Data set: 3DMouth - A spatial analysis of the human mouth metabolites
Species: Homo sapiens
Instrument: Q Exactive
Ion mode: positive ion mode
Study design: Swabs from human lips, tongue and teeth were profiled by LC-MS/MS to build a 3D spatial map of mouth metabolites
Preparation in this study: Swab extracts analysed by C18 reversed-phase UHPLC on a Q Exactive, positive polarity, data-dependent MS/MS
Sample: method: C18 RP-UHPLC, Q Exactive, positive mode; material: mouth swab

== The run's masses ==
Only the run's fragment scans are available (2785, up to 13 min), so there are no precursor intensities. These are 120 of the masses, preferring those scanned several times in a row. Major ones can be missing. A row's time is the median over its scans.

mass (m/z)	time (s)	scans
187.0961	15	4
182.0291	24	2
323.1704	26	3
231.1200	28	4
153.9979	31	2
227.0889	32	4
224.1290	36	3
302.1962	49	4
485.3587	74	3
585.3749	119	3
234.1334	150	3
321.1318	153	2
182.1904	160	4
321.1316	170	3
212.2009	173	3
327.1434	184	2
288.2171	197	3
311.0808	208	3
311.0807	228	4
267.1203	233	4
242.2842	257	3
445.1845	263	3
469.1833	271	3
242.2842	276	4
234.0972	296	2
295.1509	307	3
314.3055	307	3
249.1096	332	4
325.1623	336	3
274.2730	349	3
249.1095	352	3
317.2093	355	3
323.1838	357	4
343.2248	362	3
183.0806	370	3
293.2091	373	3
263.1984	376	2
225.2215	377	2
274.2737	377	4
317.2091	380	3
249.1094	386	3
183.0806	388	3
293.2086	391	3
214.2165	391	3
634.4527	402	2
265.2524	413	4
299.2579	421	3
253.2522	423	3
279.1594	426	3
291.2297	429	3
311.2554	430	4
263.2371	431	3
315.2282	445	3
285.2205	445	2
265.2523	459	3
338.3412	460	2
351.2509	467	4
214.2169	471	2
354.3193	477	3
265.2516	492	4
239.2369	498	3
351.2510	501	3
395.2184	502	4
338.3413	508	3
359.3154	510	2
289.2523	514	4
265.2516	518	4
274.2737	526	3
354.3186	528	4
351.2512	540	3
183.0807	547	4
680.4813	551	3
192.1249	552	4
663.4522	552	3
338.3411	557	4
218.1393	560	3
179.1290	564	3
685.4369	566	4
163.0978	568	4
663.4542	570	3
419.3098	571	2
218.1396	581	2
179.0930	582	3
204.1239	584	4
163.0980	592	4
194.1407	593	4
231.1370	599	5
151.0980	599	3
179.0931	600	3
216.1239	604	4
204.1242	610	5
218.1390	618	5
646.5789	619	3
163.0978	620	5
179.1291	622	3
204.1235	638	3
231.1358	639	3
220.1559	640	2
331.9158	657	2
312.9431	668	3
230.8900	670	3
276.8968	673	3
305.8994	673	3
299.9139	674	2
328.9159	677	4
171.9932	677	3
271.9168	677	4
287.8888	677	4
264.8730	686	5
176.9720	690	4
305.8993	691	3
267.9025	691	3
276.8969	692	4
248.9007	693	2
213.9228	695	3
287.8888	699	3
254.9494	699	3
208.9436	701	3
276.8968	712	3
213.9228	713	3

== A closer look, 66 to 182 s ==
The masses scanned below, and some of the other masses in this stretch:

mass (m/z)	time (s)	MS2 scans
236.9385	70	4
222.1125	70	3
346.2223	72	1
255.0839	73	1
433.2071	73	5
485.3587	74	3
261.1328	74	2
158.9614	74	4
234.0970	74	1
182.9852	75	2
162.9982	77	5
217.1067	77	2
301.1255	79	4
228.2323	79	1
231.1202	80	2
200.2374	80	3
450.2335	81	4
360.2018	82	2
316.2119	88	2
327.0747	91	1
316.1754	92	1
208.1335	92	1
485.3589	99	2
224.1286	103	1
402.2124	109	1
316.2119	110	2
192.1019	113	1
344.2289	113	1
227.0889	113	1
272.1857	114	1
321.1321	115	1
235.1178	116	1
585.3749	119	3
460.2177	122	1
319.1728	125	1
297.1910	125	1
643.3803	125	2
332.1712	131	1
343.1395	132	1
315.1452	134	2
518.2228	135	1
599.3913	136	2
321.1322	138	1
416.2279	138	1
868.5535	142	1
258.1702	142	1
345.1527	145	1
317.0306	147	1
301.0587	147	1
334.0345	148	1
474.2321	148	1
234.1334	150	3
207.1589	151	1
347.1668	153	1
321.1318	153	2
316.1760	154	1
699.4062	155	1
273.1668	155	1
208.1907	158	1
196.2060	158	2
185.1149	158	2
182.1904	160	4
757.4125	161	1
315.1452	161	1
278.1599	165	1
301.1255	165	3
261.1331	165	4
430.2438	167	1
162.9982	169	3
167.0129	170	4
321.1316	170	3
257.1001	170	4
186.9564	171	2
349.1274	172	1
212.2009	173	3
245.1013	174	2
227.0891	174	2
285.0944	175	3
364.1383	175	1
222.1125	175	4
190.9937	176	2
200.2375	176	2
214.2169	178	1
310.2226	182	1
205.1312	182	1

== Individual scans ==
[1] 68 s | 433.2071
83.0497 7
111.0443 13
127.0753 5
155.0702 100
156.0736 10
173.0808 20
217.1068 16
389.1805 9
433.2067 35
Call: Tentatively 1,4,7,14,17,20-hexaoxacyclohexacosane-8,13,21,26-tetrone, O=C1CCCCC(=O)OCCOCCOC(=O)CCCCC(=O)OCCOCCO1 (C20H32O10, [M+H]+). (p = 0.67). Class: Carboxylic acids and derivatives.
Possible structures for C20H32O10 [M+H]+ (probability): 67% 1,4,7,14,17,20-hexaoxacyclohexacosane-8,13,21,26-tetrone, O=C1CCCCC(=O)OCCOCCOC(=O)CCCCC(=O)OCCOCCO1; 33% none of these
Peak assignments: 83.0497 C5H7O+; 111.0443 C6H7O2+; 127.0753 C7H11O2+; 155.0702 C8H11O3+; 173.0808 C8H13O4+; 217.1068 C10H17O5+; 389.1805 C18H29O9+ loss of C2H4O; 433.2067 precursor

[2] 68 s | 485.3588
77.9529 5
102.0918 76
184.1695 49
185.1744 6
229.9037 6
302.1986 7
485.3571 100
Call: Tentatively CC1(C)CC(OC(=O)CCC(=O)OC2CC(C)(C)N(CCO)C(C)(C)C2)CC(C)(C)N1CCO (C26H48N2O6, [M+H]+). This scan alone may not settle the call. (p = 0.67).
Possible structures for C26H48N2O6 [M+H]+ (probability): 67% CC1(C)CC(OC(=O)CCC(=O)OC2CC(C)(C)N(CCO)C(C)(C)C2)CC(C)(C)N1CCO; 4% CCON1C(C)(C)CC(OC(=O)CCC(=O)OC2CC(C)(C)N(OCC)C(C)(C)C2)CC1(C)C; 29% none of these
Peak assignments: 102.0918 C5H12NO+; 184.1695 C11H22NO+; 302.1986 C15H28NO5+; 485.3571 precursor

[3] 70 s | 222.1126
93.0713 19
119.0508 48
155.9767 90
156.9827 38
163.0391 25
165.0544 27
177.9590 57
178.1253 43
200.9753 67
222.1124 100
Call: Composition C12H16NO3+; not identified further. Some main peaks are unassigned, so the spectrum may be mixed.

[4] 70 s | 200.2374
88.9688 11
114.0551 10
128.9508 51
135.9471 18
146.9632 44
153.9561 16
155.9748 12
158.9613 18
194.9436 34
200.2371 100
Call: Ion formula probably C13H30N+. This scan alone may not settle the call. Some main peaks are unassigned, so the spectrum may be mixed.

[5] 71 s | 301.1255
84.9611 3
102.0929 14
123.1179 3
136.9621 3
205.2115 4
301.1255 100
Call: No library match. No formula scored well. By mass alone: 123.1179 C9H15+, 102.0929 C5H12NO+.

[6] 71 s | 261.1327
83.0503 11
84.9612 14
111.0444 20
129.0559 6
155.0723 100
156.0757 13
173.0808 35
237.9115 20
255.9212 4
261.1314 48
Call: Likely magnesium adduct ion: MgC12H19N3O2+. (p = 0.65)

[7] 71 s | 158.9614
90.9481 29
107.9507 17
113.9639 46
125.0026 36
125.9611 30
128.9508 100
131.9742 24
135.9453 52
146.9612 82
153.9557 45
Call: Likely salt cluster ion. (p = 0.80)

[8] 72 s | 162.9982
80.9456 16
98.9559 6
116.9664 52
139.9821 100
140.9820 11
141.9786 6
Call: Likely inorganic or metal-containing ion. (p = 0.80)

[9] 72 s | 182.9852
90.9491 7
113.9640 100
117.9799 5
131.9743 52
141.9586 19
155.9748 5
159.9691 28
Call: Likely inorganic or metal-containing ion. (p = 0.80)

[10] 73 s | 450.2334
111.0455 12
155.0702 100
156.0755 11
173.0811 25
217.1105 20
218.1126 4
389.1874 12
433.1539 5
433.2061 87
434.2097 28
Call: [M+NH4]+ of C20H32O10, probably 1,4,7,14,17,20-hexaoxacyclohexacosane-8,13,21,26-tetrone, O=C1CCCCC(=O)OCCOCCOC(=O)CCCCC(=O)OCCOCCO1. (p = 0.73). Class: Carboxylic acids and derivatives.
Possible structures for C20H32O10 [M+NH4]+ (probability): 73% 1,4,7,14,17,20-hexaoxacyclohexacosane-8,13,21,26-tetrone, O=C1CCCCC(=O)OCCOCCOC(=O)CCCCC(=O)OCCOCCO1; 27% none of these
Peak assignments: 111.0455 C6H7O2+; 155.0702 C8H11O3+; 173.0811 C8H13O4+; 217.1105 C13H15NO2+•; 433.2061 C20H33O10+ loss of NH3

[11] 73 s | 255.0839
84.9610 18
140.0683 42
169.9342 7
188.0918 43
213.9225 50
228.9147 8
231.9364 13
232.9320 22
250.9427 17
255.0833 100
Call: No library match. No formula scored well.

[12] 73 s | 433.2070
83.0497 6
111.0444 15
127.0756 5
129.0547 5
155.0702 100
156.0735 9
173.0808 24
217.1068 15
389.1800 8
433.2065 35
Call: Tentatively 1,4,7,14,17,20-hexaoxacyclohexacosane-8,13,21,26-tetrone, O=C1CCCCC(=O)OCCOCCOC(=O)CCCCC(=O)OCCOCCO1 (C20H32O10, [M+H]+). (p = 0.67).
Possible structures for C20H32O10 [M+H]+ (probability): 67% 1,4,7,14,17,20-hexaoxacyclohexacosane-8,13,21,26-tetrone, O=C1CCCCC(=O)OCCOCCOC(=O)CCCCC(=O)OCCOCCO1; 33% none of these
Peak assignments: 83.0497 C5H7O+; 111.0444 C6H7O2+; 127.0756 C7H11O2+; 129.0547 C6H9O3+; 155.0702 C8H11O3+; 173.0808 C8H13O4+; 217.1068 C10H17O5+; 389.1800 C18H29O9+ loss of C2H4O; 433.2065 precursor

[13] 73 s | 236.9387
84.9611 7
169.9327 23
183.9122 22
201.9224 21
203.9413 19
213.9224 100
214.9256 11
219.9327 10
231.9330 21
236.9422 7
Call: Likely inorganic or metal-containing ion. (p = 0.80)

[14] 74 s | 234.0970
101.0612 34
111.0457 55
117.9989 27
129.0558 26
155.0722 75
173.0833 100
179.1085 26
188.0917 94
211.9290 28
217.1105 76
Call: Ion formula probably C9H16NO6+. The call may need more than this one scan.

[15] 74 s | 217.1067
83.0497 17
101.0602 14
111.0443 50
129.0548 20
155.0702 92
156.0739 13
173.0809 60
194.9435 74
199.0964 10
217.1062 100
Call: Tentatively Lactone G (AA-DEG), O=C1CCCCC(=O)OCCOCCO1 (C10H16O5, [M+H]+). This scan alone may not settle the call. (p = 0.58).
Possible structures for C10H16O5 [M+H]+ (probability): 58% Lactone G (AA-DEG), O=C1CCCCC(=O)OCCOCCO1; 42% none of these
Peak assignments: 83.0497 C5H7O+; 101.0602 C5H9O2+; 111.0443 C6H7O2+; 129.0548 C6H9O3+ loss of C4H8O2; 155.0702 C8H11O3+ loss of C2H6O2; 173.0809 C8H13O4+ loss of C2H4O; 199.0964 C10H15O4+ loss of H2O; 217.1062 precursor

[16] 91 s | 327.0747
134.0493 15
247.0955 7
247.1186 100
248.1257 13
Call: Ion formula probably C12H15N4O5S+. (p = 0.68).
Peak assignments: 134.0493 C7H6N2O+•; 247.1186 C12H15N4O2+ loss of SO3

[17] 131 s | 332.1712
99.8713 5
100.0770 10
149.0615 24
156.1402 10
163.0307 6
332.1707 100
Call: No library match. No formula scored well. Mass differences fit C6H8O6 to 156.1402. By mass alone: 100.0770 C5H10NO+.

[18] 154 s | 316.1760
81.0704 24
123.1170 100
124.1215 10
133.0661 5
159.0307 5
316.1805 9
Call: Ion formula probably C15H26NO6+. The call may need more than this one scan. (p = 0.76).
Possible structures for C15H22O6 [M+NH4]+ (probability): 25% 2-[2-[2-(2-hydroxyethoxy)ethoxy]ethoxy]ethyl benzoate, O=C(OCCOCCOCCOCCO)c1ccccc1; 75% none of these
Peak assignments: 81.0704 C6H9+; 123.1170 C9H15+; 133.0661 C9H9O+; 159.0307 C6H7O5+; 316.1805 precursor

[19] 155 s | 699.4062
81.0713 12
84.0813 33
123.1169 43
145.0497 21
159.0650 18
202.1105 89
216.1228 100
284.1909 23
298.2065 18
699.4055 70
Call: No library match. No formula scored well. By mass alone: 123.1169 C9H15+, 84.0813 C5H10N+, 81.0713 C6H9+.

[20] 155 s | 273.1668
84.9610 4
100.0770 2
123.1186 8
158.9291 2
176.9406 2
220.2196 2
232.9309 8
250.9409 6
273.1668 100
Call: Likely inorganic or metal-containing ion. This scan alone may not settle the call. (p = 0.77)

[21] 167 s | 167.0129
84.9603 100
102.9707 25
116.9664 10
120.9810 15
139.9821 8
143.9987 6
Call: Likely inorganic or metal-containing ion. (p = 0.80)

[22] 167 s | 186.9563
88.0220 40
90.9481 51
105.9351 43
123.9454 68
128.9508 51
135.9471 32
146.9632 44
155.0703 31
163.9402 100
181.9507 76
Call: Likely inorganic or metal-containing ion. (p = 0.80)

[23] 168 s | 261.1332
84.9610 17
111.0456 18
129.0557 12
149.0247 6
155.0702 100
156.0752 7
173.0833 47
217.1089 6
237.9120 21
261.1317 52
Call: Likely magnesium adduct ion: MgC12H19N3O2+. (p = 0.65)

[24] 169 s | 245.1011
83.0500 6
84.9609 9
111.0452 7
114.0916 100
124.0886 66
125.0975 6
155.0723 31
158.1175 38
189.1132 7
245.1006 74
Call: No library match. No formula scored well. By mass alone: 83.0500 C5H7O+.

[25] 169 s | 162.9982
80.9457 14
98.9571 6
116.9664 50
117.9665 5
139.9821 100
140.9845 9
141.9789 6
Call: Likely inorganic or metal-containing ion. (p = 0.80)

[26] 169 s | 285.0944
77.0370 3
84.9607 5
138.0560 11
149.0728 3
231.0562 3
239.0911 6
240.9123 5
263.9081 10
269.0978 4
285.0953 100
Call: Composition C11H18NaO7+; not identified further. This ion alone may not settle the call.

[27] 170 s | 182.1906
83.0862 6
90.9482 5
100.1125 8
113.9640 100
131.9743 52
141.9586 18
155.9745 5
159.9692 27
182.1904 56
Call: Composition C12H24N+; not identified further. Some main peaks are unassigned, so the spectrum may be mixed.

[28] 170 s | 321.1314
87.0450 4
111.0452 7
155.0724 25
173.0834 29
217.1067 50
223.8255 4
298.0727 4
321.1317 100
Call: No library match. No formula scored well. By mass alone: 111.0452 C6H7O2+, 87.0450 C4H7O2+.

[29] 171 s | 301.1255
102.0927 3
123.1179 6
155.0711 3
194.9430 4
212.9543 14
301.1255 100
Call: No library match. No formula scored well. By mass alone: 123.1179 C9H15+.

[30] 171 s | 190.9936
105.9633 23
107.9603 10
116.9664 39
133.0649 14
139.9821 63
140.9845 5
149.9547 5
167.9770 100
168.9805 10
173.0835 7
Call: Likely inorganic or metal-containing ion. (p = 0.80)

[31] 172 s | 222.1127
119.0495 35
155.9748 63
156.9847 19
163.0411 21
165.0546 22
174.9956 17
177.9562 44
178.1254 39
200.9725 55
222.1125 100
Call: Composition C12H16NO3+; not identified further. Some main peaks are unassigned, so the spectrum may be mixed.

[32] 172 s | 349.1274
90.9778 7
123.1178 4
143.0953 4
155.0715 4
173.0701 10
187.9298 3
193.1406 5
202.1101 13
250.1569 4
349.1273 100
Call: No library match. No formula scored well. By mass alone: 155.0715 C8H11O3+, 123.1178 C9H15+.

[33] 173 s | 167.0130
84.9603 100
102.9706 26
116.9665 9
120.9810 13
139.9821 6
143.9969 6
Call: Likely inorganic or metal-containing ion. (p = 0.80)

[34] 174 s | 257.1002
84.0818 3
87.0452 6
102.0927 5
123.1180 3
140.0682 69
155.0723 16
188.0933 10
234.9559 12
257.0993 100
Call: Composition C10H18NaO6+; not identified further. This ion alone may not settle the call.

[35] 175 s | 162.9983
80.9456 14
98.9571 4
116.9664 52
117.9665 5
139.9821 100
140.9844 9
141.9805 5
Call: Likely inorganic or metal-containing ion. (p = 0.80)

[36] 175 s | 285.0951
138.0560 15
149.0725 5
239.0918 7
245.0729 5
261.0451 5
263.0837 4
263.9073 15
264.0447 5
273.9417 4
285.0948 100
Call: Composition C11H18NaO7+; not identified further. This ion alone may not settle the call.

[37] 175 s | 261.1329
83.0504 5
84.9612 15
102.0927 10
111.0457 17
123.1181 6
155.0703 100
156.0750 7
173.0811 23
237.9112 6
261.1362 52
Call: Likely magnesium adduct ion: MgC12H19N3O2+. (p = 0.65)

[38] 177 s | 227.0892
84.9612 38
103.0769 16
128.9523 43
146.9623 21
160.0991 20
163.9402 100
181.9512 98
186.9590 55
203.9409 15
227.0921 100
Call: Likely inorganic or metal-containing ion. (p = 0.80)

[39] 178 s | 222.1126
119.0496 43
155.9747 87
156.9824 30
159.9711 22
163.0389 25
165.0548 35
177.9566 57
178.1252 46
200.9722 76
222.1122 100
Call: Composition C12H16NO3+; not identified further. Some main peaks are unassigned, so the spectrum may be mixed.

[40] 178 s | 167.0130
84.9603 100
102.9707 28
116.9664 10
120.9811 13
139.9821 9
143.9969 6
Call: Likely inorganic or metal-containing ion. (p = 0.80)

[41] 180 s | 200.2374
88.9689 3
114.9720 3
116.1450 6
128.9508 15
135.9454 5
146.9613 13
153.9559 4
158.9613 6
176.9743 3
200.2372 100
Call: Ion formula probably C13H30N+.

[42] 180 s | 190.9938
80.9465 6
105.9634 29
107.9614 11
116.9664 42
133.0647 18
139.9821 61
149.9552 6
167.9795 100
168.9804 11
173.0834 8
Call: Likely inorganic or metal-containing ion. (p = 0.80)

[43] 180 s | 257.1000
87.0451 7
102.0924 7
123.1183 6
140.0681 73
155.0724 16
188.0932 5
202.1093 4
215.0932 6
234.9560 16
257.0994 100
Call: Composition C10H18NaO6+; not identified further. This ion alone may not settle the call. Some main peaks are unassigned, so the spectrum may be mixed.

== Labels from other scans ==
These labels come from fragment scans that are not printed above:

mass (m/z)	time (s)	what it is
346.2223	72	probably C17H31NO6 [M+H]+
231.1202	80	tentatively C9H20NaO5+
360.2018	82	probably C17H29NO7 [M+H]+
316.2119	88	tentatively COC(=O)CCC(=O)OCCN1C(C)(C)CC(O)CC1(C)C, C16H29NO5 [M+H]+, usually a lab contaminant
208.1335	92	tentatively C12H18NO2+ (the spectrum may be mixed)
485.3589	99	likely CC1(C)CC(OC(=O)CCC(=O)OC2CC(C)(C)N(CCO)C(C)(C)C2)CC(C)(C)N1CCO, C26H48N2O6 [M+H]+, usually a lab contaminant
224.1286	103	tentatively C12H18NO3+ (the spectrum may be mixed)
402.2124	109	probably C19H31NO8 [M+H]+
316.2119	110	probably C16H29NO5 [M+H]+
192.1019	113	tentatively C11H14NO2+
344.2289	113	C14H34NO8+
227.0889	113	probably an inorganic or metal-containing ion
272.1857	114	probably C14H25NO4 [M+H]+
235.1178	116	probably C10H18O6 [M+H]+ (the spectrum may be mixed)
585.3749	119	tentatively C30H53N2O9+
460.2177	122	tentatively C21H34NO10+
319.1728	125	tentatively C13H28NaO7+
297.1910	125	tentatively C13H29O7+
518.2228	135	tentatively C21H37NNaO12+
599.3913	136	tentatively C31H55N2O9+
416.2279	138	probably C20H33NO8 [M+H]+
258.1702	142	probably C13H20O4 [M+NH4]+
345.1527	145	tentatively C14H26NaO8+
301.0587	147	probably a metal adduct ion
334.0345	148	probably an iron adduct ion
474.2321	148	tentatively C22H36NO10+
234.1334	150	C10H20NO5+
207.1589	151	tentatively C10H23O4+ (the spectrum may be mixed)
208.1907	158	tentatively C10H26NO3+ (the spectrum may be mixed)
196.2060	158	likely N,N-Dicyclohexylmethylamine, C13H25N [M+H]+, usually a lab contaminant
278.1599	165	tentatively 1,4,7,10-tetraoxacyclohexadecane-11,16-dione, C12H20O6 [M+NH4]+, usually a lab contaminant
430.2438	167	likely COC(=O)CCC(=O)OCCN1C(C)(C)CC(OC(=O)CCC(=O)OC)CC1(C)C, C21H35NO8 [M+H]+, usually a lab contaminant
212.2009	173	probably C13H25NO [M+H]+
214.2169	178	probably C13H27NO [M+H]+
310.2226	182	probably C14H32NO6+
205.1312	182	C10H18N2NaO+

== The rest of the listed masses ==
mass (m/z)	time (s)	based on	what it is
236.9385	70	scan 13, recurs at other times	probably an inorganic or metal-containing ion (perhaps background, or a peak's tail)
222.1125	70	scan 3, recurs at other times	probably C12H16NO3+ (the spectrum may be mixed) (perhaps background, or a peak's tail)
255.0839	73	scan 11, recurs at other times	unknown (perhaps background, or a peak's tail)
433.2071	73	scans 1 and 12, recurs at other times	tentatively 1,4,7,14,17,20-hexaoxacyclohexacosane-8,13,21,26-tetrone, C20H32O10 [M+H]+, usually a lab contaminant (perhaps background, or a peak's tail)
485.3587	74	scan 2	tentatively CC1(C)CC(OC(=O)CCC(=O)OC2CC(C)(C)N(CCO)C(C)(C)C2)CC(C)(C)N1CCO, C26H48N2O6 [M+H]+, usually a lab contaminant
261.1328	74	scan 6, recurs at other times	probably a magnesium adduct ion (perhaps background, or a peak's tail)
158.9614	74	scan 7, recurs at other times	probably a salt cluster ion (perhaps background, or a peak's tail)
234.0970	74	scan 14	tentatively C9H16NO6+
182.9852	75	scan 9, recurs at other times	probably an inorganic or metal-containing ion (perhaps background, or a peak's tail)
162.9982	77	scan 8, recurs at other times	probably an inorganic or metal-containing ion (perhaps background, or a peak's tail)
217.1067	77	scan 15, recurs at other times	tentatively Lactone G (AA-DEG), C10H16O5 [M+H]+, usually a lab contaminant (perhaps background, or a peak's tail)
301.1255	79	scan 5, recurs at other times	unknown (perhaps background, or a peak's tail)
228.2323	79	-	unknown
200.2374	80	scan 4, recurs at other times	tentatively C13H30N+ (the spectrum may be mixed) (perhaps background, or a peak's tail)
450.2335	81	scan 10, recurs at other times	likely 1,4,7,14,17,20-hexaoxacyclohexacosane-8,13,21,26-tetrone, C20H32O10 [M+NH4]+, usually a lab contaminant (perhaps background, or a peak's tail)
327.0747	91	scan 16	tentatively C12H15N4O5S+
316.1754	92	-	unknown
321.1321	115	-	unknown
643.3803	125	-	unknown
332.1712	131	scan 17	unknown
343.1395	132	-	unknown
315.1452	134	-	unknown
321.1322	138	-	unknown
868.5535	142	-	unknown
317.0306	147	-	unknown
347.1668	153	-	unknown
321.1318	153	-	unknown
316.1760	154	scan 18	tentatively C15H26NO6+
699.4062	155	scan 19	unknown
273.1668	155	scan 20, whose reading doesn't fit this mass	unknown
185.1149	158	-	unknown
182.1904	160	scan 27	probably C12H24N+ (the spectrum may be mixed)
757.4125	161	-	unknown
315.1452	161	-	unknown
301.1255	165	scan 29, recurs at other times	unknown (perhaps background, or a peak's tail)
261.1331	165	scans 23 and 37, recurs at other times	probably a magnesium adduct ion (perhaps background, or a peak's tail)
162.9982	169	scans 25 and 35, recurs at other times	probably an inorganic or metal-containing ion (perhaps background, or a peak's tail)
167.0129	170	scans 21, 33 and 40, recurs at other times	probably an inorganic or metal-containing ion (perhaps background, or a peak's tail)
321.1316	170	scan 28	unknown
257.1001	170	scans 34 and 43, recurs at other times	probably C10H18NaO6+ (perhaps background, or a peak's tail)
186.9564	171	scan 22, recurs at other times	probably an inorganic or metal-containing ion (perhaps background, or a peak's tail)
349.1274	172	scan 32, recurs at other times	unknown (perhaps background, or a peak's tail)
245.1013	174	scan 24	unknown
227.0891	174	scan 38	probably an inorganic or metal-containing ion
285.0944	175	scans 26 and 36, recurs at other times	probably C11H18NaO7+ (perhaps background, or a peak's tail)
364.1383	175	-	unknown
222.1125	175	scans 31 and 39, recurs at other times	probably C12H16NO3+ (the spectrum may be mixed) (perhaps background, or a peak's tail)
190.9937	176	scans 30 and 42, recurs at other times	probably an inorganic or metal-containing ion (perhaps background, or a peak's tail)
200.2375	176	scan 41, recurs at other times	tentatively C13H30N+ (perhaps background, or a peak's tail)